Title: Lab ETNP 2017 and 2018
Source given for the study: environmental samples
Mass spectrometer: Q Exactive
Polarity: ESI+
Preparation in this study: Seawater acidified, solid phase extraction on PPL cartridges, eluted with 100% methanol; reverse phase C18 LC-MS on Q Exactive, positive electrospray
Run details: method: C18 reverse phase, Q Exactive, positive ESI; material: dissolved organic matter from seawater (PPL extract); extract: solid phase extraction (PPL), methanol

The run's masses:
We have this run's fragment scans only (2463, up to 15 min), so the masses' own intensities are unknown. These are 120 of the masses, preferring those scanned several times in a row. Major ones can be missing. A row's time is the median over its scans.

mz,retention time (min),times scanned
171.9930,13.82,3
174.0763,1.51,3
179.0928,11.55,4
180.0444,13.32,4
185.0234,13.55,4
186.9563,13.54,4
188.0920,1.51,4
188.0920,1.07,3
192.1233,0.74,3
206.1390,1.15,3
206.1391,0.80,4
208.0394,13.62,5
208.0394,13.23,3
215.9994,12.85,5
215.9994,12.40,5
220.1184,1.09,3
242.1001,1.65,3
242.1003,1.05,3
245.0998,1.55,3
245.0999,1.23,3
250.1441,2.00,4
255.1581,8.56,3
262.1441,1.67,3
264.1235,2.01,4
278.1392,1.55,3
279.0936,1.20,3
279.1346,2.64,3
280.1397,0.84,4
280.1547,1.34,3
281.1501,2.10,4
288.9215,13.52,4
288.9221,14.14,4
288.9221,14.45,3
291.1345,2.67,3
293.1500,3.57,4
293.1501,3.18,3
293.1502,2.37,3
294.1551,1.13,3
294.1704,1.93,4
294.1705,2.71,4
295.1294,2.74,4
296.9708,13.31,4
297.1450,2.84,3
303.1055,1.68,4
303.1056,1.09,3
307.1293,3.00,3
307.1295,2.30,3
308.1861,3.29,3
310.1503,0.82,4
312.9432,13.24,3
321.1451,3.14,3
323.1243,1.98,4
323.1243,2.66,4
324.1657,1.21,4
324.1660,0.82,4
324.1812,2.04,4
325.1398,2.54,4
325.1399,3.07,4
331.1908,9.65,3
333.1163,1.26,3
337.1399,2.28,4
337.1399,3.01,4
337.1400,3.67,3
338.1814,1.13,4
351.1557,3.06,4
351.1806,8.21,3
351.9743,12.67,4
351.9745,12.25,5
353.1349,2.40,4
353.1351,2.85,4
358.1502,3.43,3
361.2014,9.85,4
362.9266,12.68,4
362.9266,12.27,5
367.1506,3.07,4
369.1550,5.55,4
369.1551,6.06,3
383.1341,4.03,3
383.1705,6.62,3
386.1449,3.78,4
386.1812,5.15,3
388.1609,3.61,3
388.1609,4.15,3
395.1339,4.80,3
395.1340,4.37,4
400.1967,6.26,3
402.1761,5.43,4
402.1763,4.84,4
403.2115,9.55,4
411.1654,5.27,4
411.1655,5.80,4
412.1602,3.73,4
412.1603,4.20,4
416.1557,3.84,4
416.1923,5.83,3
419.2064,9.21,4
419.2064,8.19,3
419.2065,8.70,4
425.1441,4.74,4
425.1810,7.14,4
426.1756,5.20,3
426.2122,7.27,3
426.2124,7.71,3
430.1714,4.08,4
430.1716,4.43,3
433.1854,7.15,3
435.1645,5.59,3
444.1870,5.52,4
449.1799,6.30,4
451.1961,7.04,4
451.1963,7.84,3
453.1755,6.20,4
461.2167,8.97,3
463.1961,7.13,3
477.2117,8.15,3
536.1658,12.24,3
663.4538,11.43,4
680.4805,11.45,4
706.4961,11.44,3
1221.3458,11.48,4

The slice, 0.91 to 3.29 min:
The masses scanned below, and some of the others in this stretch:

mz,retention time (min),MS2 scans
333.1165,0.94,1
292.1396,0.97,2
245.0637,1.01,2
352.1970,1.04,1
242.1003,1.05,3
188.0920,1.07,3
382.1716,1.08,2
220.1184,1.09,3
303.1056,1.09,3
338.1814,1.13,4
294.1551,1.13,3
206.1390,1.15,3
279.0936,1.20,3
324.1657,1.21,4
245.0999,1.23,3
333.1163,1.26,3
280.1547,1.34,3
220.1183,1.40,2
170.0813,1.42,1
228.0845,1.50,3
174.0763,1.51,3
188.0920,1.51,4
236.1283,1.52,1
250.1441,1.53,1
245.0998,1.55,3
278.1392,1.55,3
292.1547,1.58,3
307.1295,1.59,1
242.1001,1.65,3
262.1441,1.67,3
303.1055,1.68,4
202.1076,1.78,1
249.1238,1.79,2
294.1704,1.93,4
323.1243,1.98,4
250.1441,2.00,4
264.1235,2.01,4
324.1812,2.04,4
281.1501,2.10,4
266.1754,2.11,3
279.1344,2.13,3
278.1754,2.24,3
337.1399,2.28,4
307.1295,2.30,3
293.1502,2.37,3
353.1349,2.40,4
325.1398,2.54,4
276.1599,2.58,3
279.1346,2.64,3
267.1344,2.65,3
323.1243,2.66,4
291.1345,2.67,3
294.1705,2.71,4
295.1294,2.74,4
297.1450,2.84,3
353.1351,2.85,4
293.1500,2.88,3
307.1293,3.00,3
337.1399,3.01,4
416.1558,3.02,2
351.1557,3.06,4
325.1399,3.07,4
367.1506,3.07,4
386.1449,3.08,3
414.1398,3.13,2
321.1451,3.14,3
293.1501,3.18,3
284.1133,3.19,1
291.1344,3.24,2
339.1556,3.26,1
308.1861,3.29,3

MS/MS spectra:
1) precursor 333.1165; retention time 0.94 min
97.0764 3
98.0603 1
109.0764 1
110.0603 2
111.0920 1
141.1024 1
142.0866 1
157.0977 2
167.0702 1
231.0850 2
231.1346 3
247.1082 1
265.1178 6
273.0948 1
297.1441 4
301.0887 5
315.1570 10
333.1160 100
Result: Tentative composition C12H22NaO9+.

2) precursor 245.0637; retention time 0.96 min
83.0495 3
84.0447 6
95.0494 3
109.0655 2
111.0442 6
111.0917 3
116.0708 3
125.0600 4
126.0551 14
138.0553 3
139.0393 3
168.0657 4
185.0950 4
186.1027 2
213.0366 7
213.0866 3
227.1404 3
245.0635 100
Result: Losses from the precursor: CH4O to 213.0366. By mass alone: 168.0657 C8H10NO3+, 138.0553 C7H8NO2+, 126.0551 C6H8NO2+, 111.0442 C6H7O2+, 95.0494 C6H7O+, 84.0447 C4H6NO+, 83.0495 C5H7O+. Possible markers: 84.0447 (glutamate or glutamine fragment). No formula scored well. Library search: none.

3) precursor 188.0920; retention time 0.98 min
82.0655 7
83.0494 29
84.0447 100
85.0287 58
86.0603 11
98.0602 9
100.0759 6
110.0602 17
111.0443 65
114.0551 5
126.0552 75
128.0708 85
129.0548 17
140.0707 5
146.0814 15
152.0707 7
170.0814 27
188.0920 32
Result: The ion is C8H14NO4+. Likely class: Organooxygen compounds. Possibly formed in the source.
Peak assignments:
  m/z 82.0655 C5H8N+
  m/z 83.0494 C5H7O+
  m/z 84.0447 C4H6NO+
  m/z 85.0287 C4H5O2+
  m/z 86.0603 C4H8NO+
  m/z 98.0602 C5H8NO+ (C3H6O3 lost)
  m/z 100.0759 C5H10NO+ (C3H4O3 lost)
  m/z 110.0602 C6H8NO+ (C2H6O3 lost)
  m/z 111.0443 C6H7O2+ (C2H7NO2 lost)
  m/z 114.0551 C5H8NO2+ (C3H6O2 lost)
  m/z 126.0552 C6H8NO2+ (C2H6O2 lost)
  m/z 128.0708 C6H10NO2+ (C2H4O2 lost)
  m/z 129.0548 C6H9O3+ (C2H5NO lost)
  m/z 140.0707 C7H10NO2+ (CH4O2 lost)
  m/z 146.0814 C6H12NO3+ (C2H2O lost)
  m/z 152.0707 C8H10NO2+ (2 H2O lost)
  m/z 170.0814 C8H12NO3+ (H2O lost)
  m/z 188.0920 C8H14NO4+ precursor

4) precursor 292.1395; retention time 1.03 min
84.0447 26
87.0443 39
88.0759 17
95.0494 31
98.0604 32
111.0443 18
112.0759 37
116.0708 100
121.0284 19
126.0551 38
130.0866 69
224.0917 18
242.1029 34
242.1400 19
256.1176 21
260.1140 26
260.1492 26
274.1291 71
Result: The ion is C12H22NO7+.
Peak assignments:
  m/z 84.0447 C4H6NO+
  m/z 87.0443 C4H7O2+
  m/z 88.0759 C4H10NO+
  m/z 95.0494 C6H7O+
  m/z 98.0604 C5H8NO+
  m/z 111.0443 C6H7O2+
  m/z 112.0759 C6H10NO+
  m/z 116.0708 C5H10NO2+
  m/z 121.0284 C7H5O2+
  m/z 126.0551 C6H8NO2+
  m/z 130.0866 C6H12NO2+
  m/z 224.0917 C11H14NO4+
  m/z 242.1029 C11H16NO5+
  m/z 256.1176 C12H18NO5+ (2 H2O lost)
  m/z 260.1140 C11H18NO6+ (CH4O lost)
  m/z 274.1291 C12H20NO6+ (H2O lost)

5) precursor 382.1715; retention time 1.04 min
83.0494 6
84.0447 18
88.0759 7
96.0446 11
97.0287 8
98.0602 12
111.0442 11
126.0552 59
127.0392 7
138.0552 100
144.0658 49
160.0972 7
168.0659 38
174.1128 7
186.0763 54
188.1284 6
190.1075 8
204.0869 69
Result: C15H28NO10+; most likely C15H27NO10 as [M+H]+. No structure assigned.
Peak assignments:
  m/z 83.0494 C5H7O+
  m/z 84.0447 C4H6NO+
  m/z 88.0759 C4H10NO+
  m/z 96.0446 C5H6NO+
  m/z 97.0287 C5H5O2+
  m/z 98.0602 C5H8NO+
  m/z 111.0442 C6H7O2+
  m/z 126.0552 C6H8NO2+
  m/z 127.0392 C6H7O3+
  m/z 138.0552 C7H8NO2+
  m/z 144.0658 C6H10NO3+
  m/z 160.0972 C7H14NO3+
  m/z 168.0659 C8H10NO3+
  m/z 174.1128 C8H16NO3+
  m/z 186.0763 C8H12NO4+
  m/z 188.1284 C9H18NO3+
  m/z 190.1075 C8H16NO4+
  m/z 204.0869 C8H14NO5+

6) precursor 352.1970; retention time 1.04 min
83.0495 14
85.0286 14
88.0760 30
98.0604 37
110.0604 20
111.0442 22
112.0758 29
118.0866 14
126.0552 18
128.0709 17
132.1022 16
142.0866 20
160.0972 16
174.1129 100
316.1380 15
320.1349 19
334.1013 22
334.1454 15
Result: Tentative composition C15H30NO8+.
Peak assignments:
  m/z 83.0495 C5H7O+
  m/z 85.0286 C4H5O2+
  m/z 88.0760 C4H10NO+
  m/z 98.0604 C5H8NO+
  m/z 110.0604 C6H8NO+
  m/z 111.0442 C6H7O2+
  m/z 112.0758 C6H10NO+
  m/z 118.0866 C5H12NO2+
  m/z 126.0552 C6H8NO2+
  m/z 128.0709 C6H10NO2+
  m/z 132.1022 C6H14NO2+
  m/z 142.0866 C7H12NO2+
  m/z 160.0972 C7H14NO3+
  m/z 174.1129 C8H16NO3+

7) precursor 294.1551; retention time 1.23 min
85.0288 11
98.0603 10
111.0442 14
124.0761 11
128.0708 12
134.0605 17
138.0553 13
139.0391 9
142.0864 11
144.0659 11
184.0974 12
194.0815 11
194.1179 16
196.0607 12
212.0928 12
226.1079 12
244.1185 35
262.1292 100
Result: The ion is C12H24NO7+.
Peak assignments:
  m/z 85.0288 C4H5O2+
  m/z 98.0603 C5H8NO+
  m/z 111.0442 C6H7O2+
  m/z 124.0761 C7H10NO+
  m/z 128.0708 C6H10NO2+
  m/z 134.0605 C8H8NO+
  m/z 138.0553 C7H8NO2+
  m/z 139.0391 C7H7O3+
  m/z 142.0864 C7H12NO2+
  m/z 144.0659 C6H10NO3+
  m/z 184.0974 C9H14NO3+
  m/z 194.0815 C10H12NO3+
  m/z 194.1179 C11H16NO2+
  m/z 196.0607 C9H10NO4+
  m/z 212.0928 C10H14NO4+
  m/z 226.1079 C11H16NO4+
  m/z 244.1185 C11H18NO5+
  m/z 262.1292 C11H20NO6+ (CH4O lost)

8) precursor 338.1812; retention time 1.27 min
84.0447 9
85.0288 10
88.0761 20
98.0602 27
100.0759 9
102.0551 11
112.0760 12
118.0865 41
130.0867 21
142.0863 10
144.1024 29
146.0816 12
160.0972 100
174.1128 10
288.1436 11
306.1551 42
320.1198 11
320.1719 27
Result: The ion is C14H28NO8+.
Peak assignments:
  m/z 84.0447 C4H6NO+
  m/z 85.0288 C4H5O2+
  m/z 88.0761 C4H10NO+
  m/z 98.0602 C5H8NO+
  m/z 100.0759 C5H10NO+
  m/z 102.0551 C4H8NO2+
  m/z 112.0760 C6H10NO+
  m/z 118.0865 C5H12NO2+
  m/z 130.0867 C6H12NO2+
  m/z 142.0863 C7H12NO2+
  m/z 144.1024 C7H14NO2+
  m/z 146.0816 C6H12NO3+
  m/z 160.0972 C7H14NO3+
  m/z 174.1128 C8H16NO3+
  m/z 306.1551 C13H24NO7+ (CH4O lost)
  m/z 320.1719 C14H26NO7+ (H2O lost)

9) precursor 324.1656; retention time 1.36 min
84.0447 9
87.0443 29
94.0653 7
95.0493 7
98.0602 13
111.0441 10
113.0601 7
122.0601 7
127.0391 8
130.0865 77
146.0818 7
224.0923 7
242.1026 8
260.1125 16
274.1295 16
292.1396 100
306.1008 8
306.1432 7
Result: C13H26NO8+; most likely C13H25NO8 as [M+H]+. No structure assigned. Likely class: Organooxygen compounds.
Peak assignments:
  m/z 84.0447 C4H6NO+
  m/z 87.0443 C4H7O2+
  m/z 94.0653 C6H8N+
  m/z 95.0493 C6H7O+
  m/z 98.0602 C5H8NO+
  m/z 111.0441 C6H7O2+
  m/z 113.0601 C6H9O2+
  m/z 122.0601 C7H8NO+
  m/z 127.0391 C6H7O3+
  m/z 130.0865 C6H12NO2+
  m/z 146.0818 C6H12NO3+
  m/z 224.0923 C11H14NO4+
  m/z 242.1026 C11H16NO5+
  m/z 260.1125 C11H18NO6+
  m/z 274.1295 C12H20NO6+
  m/z 292.1396 C12H22NO7+ (CH4O lost)

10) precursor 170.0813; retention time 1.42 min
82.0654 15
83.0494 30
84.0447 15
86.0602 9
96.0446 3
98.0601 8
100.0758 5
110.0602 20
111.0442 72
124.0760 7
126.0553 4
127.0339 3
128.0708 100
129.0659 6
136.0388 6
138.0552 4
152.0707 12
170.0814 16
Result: The ion is C8H12NO3+. Possibly formed in the source.
Peak assignments:
  m/z 82.0654 C5H8N+ (C3H4O3 lost)
  m/z 83.0494 C5H7O+ (C3H5NO2 lost)
  m/z 84.0447 C4H6NO+ (C4H6O2 lost)
  m/z 86.0602 C4H8NO+ (C4H4O2 lost)
  m/z 98.0601 C5H8NO+ (C3H4O2 lost)
  m/z 100.0758 C5H10NO+ (C3H2O2 lost)
  m/z 110.0602 C6H8NO+ (C2H4O2 lost)
  m/z 111.0442 C6H7O2+ (C2H5NO lost)
  m/z 124.0760 C7H10NO+ (CH2O2 lost)
  m/z 126.0553 C6H8NO2+ (C2H4O lost)
  m/z 128.0708 C6H10NO2+ (C2H2O lost)
  m/z 136.0388 C7H6NO2+
  m/z 152.0707 C8H10NO2+ (H2O lost)
  m/z 170.0814 C8H12NO3+ precursor

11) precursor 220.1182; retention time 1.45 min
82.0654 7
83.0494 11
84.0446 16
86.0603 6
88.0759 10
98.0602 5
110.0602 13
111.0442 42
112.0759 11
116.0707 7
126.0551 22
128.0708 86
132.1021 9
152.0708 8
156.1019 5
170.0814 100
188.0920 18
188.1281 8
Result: The ion is C9H18NO5+. Likely class: Organooxygen compounds.
Peak assignments:
  m/z 82.0654 C5H8N+
  m/z 83.0494 C5H7O+
  m/z 84.0446 C4H6NO+
  m/z 86.0603 C4H8NO+
  m/z 88.0759 C4H10NO+
  m/z 98.0602 C5H8NO+
  m/z 110.0602 C6H8NO+
  m/z 111.0442 C6H7O2+
  m/z 112.0759 C6H10NO+
  m/z 116.0707 C5H10NO2+
  m/z 126.0551 C6H8NO2+
  m/z 128.0708 C6H10NO2+ (C3H8O3 lost)
  m/z 132.1021 C6H14NO2+ (C3H4O3 lost)
  m/z 152.0708 C8H10NO2+
  m/z 156.1019 C8H14NO2+ (CH2O2 + H2O lost)
  m/z 170.0814 C8H12NO3+
  m/z 188.0920 C8H14NO4+ (CH4O lost)

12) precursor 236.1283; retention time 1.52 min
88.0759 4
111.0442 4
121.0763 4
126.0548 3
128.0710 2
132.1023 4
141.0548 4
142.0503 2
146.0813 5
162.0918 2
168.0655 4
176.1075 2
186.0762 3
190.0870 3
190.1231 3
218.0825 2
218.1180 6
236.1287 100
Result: The ion is C13H18NO3+.
Peak assignments:
  m/z 88.0759 C4H10NO+
  m/z 111.0442 C6H7O2+
  m/z 126.0548 C6H8NO2+
  m/z 128.0710 C6H10NO2+
  m/z 132.1023 C6H14NO2+
  m/z 141.0548 C7H9O3+ (C6H9N lost)
  m/z 142.0503 C6H8NO3+ (C7H10 lost)
  m/z 146.0813 C6H12NO3+ (C7H6 lost)
  m/z 162.0918 C10H12NO+ (C3H6O2 lost)
  m/z 168.0655 C8H10NO3+ (C5H8 lost)
  m/z 176.1075 C11H14NO+ (C2H4O2 lost)
  m/z 190.0870 C11H12NO2+ (C2H6O lost)
  m/z 190.1231 C12H16NO+ (CH2O2 lost)
  m/z 218.1180 C13H16NO2+ (H2O lost)
  m/z 236.1287 C13H18NO3+ precursor

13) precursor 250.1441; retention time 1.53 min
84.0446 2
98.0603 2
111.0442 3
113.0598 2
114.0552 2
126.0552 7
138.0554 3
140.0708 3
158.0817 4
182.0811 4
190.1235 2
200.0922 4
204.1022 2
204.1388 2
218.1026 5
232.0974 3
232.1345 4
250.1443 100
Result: The ion is C14H20NO3+.
Peak assignments:
  m/z 84.0446 C4H6NO+
  m/z 98.0603 C5H8NO+
  m/z 111.0442 C6H7O2+
  m/z 113.0598 C6H9O2+
  m/z 114.0552 C5H8NO2+
  m/z 126.0552 C6H8NO2+
  m/z 138.0554 C7H8NO2+
  m/z 140.0708 C7H10NO2+
  m/z 158.0817 C7H12NO3+ (C7H8 lost)
  m/z 182.0811 C9H12NO3+ (C5H8 lost)
  m/z 190.1235 C12H16NO+ (C2H4O2 lost)
  m/z 204.1022 C12H14NO2+ (C2H6O lost)
  m/z 204.1388 C13H18NO+ (CH2O2 lost)
  m/z 232.1345 C14H18NO2+ (H2O lost)
  m/z 250.1443 C14H20NO3+ precursor

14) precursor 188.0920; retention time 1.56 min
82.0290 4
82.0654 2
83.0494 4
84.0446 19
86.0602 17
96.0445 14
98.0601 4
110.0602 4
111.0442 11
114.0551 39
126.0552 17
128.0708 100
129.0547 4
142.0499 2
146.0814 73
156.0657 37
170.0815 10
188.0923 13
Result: The ion is C8H14NO4+.
Peak assignments:
  m/z 83.0494 C5H7O+
  m/z 84.0446 C4H6NO+
  m/z 86.0602 C4H8NO+
  m/z 96.0445 C5H6NO+ (C3H8O3 lost)
  m/z 111.0442 C6H7O2+ (C2H7NO2 lost)
  m/z 114.0551 C5H8NO2+ (C3H6O2 lost)
  m/z 126.0552 C6H8NO2+ (C2H6O2 lost)
  m/z 128.0708 C6H10NO2+ (C2H4O2 lost)
  m/z 146.0814 C6H12NO3+ (C2H2O lost)
  m/z 156.0657 C7H10NO3+ (CH4O lost)
  m/z 170.0815 C8H12NO3+ (H2O lost)
  m/z 188.0923 C8H14NO4+ precursor

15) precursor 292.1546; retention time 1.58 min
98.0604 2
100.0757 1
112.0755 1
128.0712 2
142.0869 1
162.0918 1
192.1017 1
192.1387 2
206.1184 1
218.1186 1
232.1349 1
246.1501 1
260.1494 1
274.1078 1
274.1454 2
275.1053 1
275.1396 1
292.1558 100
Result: The ion is C16H22NO4+.
Peak assignments:
  m/z 98.0604 C5H8NO+
  m/z 100.0757 C5H10NO+
  m/z 112.0755 C6H10NO+
  m/z 128.0712 C6H10NO2+
  m/z 142.0869 C7H12NO2+
  m/z 162.0918 C10H12NO+
  m/z 192.1017 C11H14NO2+
  m/z 192.1387 C12H18NO+
  m/z 206.1184 C12H16NO2+ (C4H6O2 lost)
  m/z 218.1186 C13H16NO2+ (C3H6O2 lost)
  m/z 246.1501 C15H20NO2+ (CH2O2 lost)
  m/z 292.1558 C16H22NO4+ precursor

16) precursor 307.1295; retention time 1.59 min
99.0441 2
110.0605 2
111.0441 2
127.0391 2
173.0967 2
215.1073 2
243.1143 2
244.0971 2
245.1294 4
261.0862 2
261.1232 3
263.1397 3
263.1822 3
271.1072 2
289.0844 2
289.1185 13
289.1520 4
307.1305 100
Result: The ion is C15H19N2O5+.
Peak assignments:
  m/z 99.0441 C5H7O2+
  m/z 110.0605 C6H8NO+
  m/z 111.0441 C6H7O2+
  m/z 127.0391 C6H7O3+
  m/z 173.0967 C12H13O+
  m/z 215.1073 C14H15O2+ (CH4N2O3 lost)
  m/z 244.0971 C14H14NO3+ (CH5NO2 lost)
  m/z 245.1294 C14H17N2O2+ (CH2O3 lost)
  m/z 261.1232 C14H17N2O3+ (CH2O2 lost)
  m/z 263.1397 C14H19N2O3+ (CO2 lost)
  m/z 271.1072 C15H15N2O3+ (2 H2O lost)
  m/z 289.1185 C15H17N2O4+ (H2O lost)
  m/z 307.1305 C15H19N2O5+ precursor

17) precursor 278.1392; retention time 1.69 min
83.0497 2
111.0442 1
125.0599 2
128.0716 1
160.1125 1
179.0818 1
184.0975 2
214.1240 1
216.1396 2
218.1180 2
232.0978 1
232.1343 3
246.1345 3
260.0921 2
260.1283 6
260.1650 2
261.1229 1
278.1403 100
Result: The ion is C15H20NO4+.
Peak assignments:
  m/z 83.0497 C5H7O+
  m/z 111.0442 C6H7O2+
  m/z 125.0599 C7H9O2+
  m/z 128.0716 C6H10NO2+
  m/z 160.1125 C11H14N+
  m/z 184.0975 C9H14NO3+ (C6H6O lost)
  m/z 214.1240 C14H16NO+ (CH2O2 + H2O lost)
  m/z 216.1396 C14H18NO+ (CH2O3 lost)
  m/z 218.1180 C13H16NO2+ (C2H4O2 lost)
  m/z 232.0978 C13H14NO3+ (C2H6O lost)
  m/z 232.1343 C14H18NO2+ (CH2O2 lost)
  m/z 260.1283 C15H18NO3+ (H2O lost)
  m/z 278.1403 C15H20NO4+ precursor

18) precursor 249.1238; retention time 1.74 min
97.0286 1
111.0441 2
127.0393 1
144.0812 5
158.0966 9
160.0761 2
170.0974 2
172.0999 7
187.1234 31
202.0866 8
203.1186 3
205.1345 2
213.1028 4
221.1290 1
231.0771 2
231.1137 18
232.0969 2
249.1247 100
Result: The ion is C13H17N2O3+.
Peak assignments:
  m/z 97.0286 C5H5O2+
  m/z 111.0441 C6H7O2+
  m/z 127.0393 C6H7O3+
  m/z 144.0812 C10H10N+
  m/z 158.0966 C11H12N+ (C2H5NO3 lost)
  m/z 160.0761 C10H10NO+ (C3H7NO2 lost)
  m/z 170.0974 C12H12N+ (CH5NO3 lost)
  m/z 172.0999 C11H12N2+•
  m/z 187.1234 C12H15N2+ (CH2O3 lost)
  m/z 202.0866 C12H12NO2+ (CH5NO lost)
  m/z 203.1186 C12H15N2O+ (CH2O2 lost)
  m/z 205.1345 C12H17N2O+ (CO2 lost)
  m/z 213.1028 C13H13N2O+ (2 H2O lost)
  m/z 221.1290 C12H17N2O2+ (CO lost)
  m/z 231.1137 C13H15N2O2+ (H2O lost)
  m/z 232.0969 C13H14NO3+ (NH3 lost)
  m/z 249.1247 C13H17N2O3+ precursor

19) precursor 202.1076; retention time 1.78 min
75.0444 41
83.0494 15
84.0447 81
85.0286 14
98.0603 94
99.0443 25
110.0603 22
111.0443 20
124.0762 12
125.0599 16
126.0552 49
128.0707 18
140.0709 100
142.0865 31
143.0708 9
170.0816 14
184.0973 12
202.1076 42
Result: The ion is C9H16NO4+.
Peak assignments:
  m/z 75.0444 C3H7O2+
  m/z 83.0494 C5H7O+
  m/z 84.0447 C4H6NO+
  m/z 85.0286 C4H5O2+
  m/z 98.0603 C5H8NO+
  m/z 99.0443 C5H7O2+
  m/z 110.0603 C6H8NO+ (C3H8O3 lost)
  m/z 111.0443 C6H7O2+ (C3H9NO2 lost)
  m/z 124.0762 C7H10NO+ (C2H6O3 lost)
  m/z 125.0599 C7H9O2+ (C2H7NO2 lost)
  m/z 126.0552 C6H8NO2+ (C3H8O2 lost)
  m/z 128.0707 C6H10NO2+ (C3H6O2 lost)
  m/z 140.0709 C7H10NO2+ (C2H6O2 lost)
  m/z 142.0865 C7H12NO2+ (C2H4O2 lost)
  m/z 143.0708 C7H11O3+ (C2H5NO lost)
  m/z 170.0816 C8H12NO3+ (CH4O lost)
  m/z 184.0973 C9H14NO3+ (H2O lost)
  m/z 202.1076 C9H16NO4+ precursor

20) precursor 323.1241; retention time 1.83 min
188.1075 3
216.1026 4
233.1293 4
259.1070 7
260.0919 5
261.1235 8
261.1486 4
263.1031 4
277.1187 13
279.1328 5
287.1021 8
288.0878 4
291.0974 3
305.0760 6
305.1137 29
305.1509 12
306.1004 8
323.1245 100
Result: The ion is C15H19N2O6+.
Peak assignments:
  m/z 188.1075 C12H14NO+
  m/z 216.1026 C13H14NO2+
  m/z 233.1293 C13H17N2O2+ (C2H2O4 lost)
  m/z 260.0919 C14H14NO4+ (CH5NO2 lost)
  m/z 261.1235 C14H17N2O3+ (CH2O3 lost)
  m/z 263.1031 C13H15N2O4+ (C2H4O2 lost)
  m/z 277.1187 C14H17N2O4+ (CH2O2 lost)
  m/z 287.1021 C15H15N2O4+ (2 H2O lost)
  m/z 288.0878 C15H14NO5+ (H2O + NH3 lost)
  m/z 291.0974 C14H15N2O5+ (CH4O lost)
  m/z 305.1137 C15H17N2O5+ (H2O lost)
  m/z 323.1245 C15H19N2O6+ precursor

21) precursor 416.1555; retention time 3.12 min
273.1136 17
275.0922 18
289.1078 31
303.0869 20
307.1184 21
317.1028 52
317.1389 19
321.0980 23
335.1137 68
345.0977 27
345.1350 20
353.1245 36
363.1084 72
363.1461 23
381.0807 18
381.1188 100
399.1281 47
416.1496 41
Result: C18H26NO10+; most likely C18H22O10 as [M+NH4]+. No structure assigned.
Peak assignments:
  m/z 275.0922 C15H15O5+
  m/z 289.1078 C16H17O5+
  m/z 303.0869 C16H15O6+
  m/z 307.1184 C16H19O6+
  m/z 317.1028 C17H17O6+
  m/z 321.0980 C16H17O7+
  m/z 335.1137 C17H19O7+
  m/z 345.0977 C18H17O7+
  m/z 353.1245 C17H21O8+ (CH5NO2 lost)
  m/z 363.1084 C18H19O8+ (2 H2O + NH3 lost)
  m/z 381.1188 C18H21O9+ (H2O + NH3 lost)
  m/z 399.1281 C18H23O10+ (NH3 lost)

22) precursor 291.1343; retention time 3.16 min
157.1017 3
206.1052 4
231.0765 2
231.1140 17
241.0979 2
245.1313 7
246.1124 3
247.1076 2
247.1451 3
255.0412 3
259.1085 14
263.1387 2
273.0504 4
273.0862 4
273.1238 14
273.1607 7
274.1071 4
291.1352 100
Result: The ion is C15H19N2O4+.
Peak assignments:
  m/z 157.1017 C12H13+
  m/z 206.1052 C11H14N2O2+•
  m/z 231.0765 C12H11N2O3+ (C3H8O lost)
  m/z 231.1140 C13H15N2O2+ (C2H4O2 lost)
  m/z 241.0979 C14H13N2O2+
  m/z 246.1124 C14H16NO3+ (CH3NO lost)
  m/z 247.1076 C13H15N2O3+ (C2H4O lost)
  m/z 247.1451 C14H19N2O2+ (CO2 lost)
  m/z 259.1085 C14H15N2O3+ (CH4O lost)
  m/z 263.1387 C14H19N2O3+ (CO lost)
  m/z 273.1238 C15H17N2O3+ (H2O lost)
  m/z 274.1071 C15H16NO4+ (NH3 lost)
  m/z 291.1352 C15H19N2O4+ precursor

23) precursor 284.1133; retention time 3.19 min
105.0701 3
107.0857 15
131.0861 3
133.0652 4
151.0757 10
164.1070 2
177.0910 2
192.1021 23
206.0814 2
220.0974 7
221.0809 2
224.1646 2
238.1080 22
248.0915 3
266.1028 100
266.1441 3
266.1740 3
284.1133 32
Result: C13H18NO6+; most likely C13H17NO6 as [M+H]+. No structure assigned.
Peak assignments:
  m/z 107.0857 C8H11+
  m/z 151.0757 C9H11O2+
  m/z 192.1021 C11H14NO2+ (C2H4O4 lost)
  m/z 220.0974 C12H14NO3+ (CH2O2 + H2O lost)
  m/z 238.1080 C12H16NO4+ (CH2O2 lost)
  m/z 266.1028 C13H16NO5+ (H2O lost)
  m/z 284.1133 C13H18NO6+ precursor

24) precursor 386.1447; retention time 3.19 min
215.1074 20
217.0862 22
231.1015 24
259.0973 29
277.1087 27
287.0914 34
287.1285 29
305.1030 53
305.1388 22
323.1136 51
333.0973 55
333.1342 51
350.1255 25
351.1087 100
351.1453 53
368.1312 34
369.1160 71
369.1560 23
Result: C17H24NO9+; most likely C17H20O9 as [M+NH4]+. No structure assigned.
Peak assignments:
  m/z 215.1074 C14H15O2+
  m/z 217.0862 C13H13O3+
  m/z 231.1015 C14H15O3+
  m/z 259.0973 C15H15O4+
  m/z 287.0914 C16H15O5+
  m/z 305.1030 C16H17O6+
  m/z 323.1136 C16H19O7+ (CH5NO2 lost)
  m/z 333.0973 C17H17O7+ (2 H2O + NH3 lost)
  m/z 351.1087 C17H19O8+ (H2O + NH3 lost)

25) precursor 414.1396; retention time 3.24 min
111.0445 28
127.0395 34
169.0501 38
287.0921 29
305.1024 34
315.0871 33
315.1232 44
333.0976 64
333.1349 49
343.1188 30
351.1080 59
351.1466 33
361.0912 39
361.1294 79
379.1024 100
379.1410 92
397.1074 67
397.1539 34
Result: The ion is C18H24NO10+.
Peak assignments:
  m/z 111.0445 C6H7O2+
  m/z 127.0395 C6H7O3+
  m/z 169.0501 C8H9O4+
  m/z 287.0921 C16H15O5+
  m/z 305.1024 C16H17O6+
  m/z 315.0871 C17H15O6+
  m/z 333.0976 C17H17O7+
  m/z 351.1080 C17H19O8+ (CH5NO2 lost)
  m/z 361.0912 C18H17O8+ (2 H2O + NH3 lost)
  m/z 379.1024 C18H19O9+ (H2O + NH3 lost)

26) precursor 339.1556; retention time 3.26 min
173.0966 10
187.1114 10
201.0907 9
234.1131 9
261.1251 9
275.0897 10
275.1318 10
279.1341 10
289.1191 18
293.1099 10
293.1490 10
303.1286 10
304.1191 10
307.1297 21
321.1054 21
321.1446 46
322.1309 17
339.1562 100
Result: The ion is C16H23N2O6+.
Chance of each structure for C16H22N2O6 [M+H]+:
  Pyriferine b, C=C1CCC(OC)C(=O)C1=C(O)C1(C)NC(=O)CCC(N)C(=O)O1: 0.13
  other: 0.87
Peak assignments:
  m/z 173.0966 C12H13O+
  m/z 187.1114 C13H15O+
  m/z 201.0907 C13H13O2+
  m/z 234.1131 C13H16NO3+
  m/z 279.1341 C14H19N2O4+ (C2H4O2 lost)
  m/z 289.1191 C15H17N2O4+
  m/z 304.1191 C16H18NO5+ (H2O + NH3 lost)
  m/z 307.1297 C15H19N2O5+ (CH4O lost)
  m/z 321.1446 C16H21N2O5+ (H2O lost)
  m/z 339.1562 C16H23N2O6+ precursor

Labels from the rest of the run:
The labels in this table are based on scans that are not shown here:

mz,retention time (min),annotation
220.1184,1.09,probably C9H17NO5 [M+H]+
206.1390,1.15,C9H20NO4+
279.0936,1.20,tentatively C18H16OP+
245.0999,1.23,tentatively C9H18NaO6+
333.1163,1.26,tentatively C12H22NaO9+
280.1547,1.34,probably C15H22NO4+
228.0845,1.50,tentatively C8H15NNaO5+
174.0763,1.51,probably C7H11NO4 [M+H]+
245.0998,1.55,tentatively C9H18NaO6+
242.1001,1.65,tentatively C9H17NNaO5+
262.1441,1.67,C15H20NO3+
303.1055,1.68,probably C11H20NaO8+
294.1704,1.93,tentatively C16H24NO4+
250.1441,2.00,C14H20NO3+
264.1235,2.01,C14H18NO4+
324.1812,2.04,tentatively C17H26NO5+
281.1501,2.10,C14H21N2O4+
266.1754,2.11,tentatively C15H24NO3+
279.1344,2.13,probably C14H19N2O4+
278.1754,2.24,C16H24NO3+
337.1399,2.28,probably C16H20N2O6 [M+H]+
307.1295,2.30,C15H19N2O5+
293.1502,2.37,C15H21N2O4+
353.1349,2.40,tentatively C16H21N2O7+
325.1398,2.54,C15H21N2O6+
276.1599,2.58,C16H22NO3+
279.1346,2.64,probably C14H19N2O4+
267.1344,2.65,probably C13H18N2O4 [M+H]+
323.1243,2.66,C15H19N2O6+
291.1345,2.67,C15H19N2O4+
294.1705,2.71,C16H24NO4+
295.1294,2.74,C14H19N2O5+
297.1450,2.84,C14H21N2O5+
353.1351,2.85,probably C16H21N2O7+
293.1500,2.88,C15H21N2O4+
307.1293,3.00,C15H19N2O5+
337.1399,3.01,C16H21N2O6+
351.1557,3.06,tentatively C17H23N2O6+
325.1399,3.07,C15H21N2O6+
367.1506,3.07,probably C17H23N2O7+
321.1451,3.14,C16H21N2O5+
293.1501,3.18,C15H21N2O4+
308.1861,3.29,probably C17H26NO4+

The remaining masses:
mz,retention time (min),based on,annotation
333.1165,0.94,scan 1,tentatively C12H22NaO9+
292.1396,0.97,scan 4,C12H22NO7+
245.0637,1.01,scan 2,unknown
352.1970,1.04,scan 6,tentatively C15H30NO8+
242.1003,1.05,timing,probably [M+Na]+ of the molecule that gives 220.1184 (C9H17NO5)
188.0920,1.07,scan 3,C8H14NO4+
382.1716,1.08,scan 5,probably C15H27NO10 [M+H]+
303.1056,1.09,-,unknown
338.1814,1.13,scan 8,C14H28NO8+
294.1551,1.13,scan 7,C12H24NO7+
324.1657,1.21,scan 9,probably C13H25NO8 [M+H]+
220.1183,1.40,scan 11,C9H18NO5+
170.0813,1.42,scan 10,C8H12NO3+
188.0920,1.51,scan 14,C8H14NO4+
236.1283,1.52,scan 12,C13H18NO3+
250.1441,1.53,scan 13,C14H20NO3+
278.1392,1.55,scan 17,C15H20NO4+
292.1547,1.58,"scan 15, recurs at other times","C16H22NO4+ (perhaps background, or a peak's tail)"
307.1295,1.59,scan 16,C15H19N2O5+
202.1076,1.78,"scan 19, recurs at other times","C9H16NO4+ (perhaps background, or a peak's tail)"
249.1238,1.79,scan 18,C13H17N2O3+
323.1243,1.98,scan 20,C15H19N2O6+
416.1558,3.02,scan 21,probably C18H22O10 [M+NH4]+
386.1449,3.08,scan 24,probably C17H20O9 [M+NH4]+
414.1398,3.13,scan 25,C18H24NO10+
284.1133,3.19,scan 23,probably C13H17NO6 [M+H]+
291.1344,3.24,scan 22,C15H19N2O4+
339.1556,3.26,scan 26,C16H23N2O6+

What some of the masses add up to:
- At 1.09 min, 2 masses probably come from one molecule, C9H17NO5: 220.1184 [M+H]+ and 242.1003 [M+Na]+.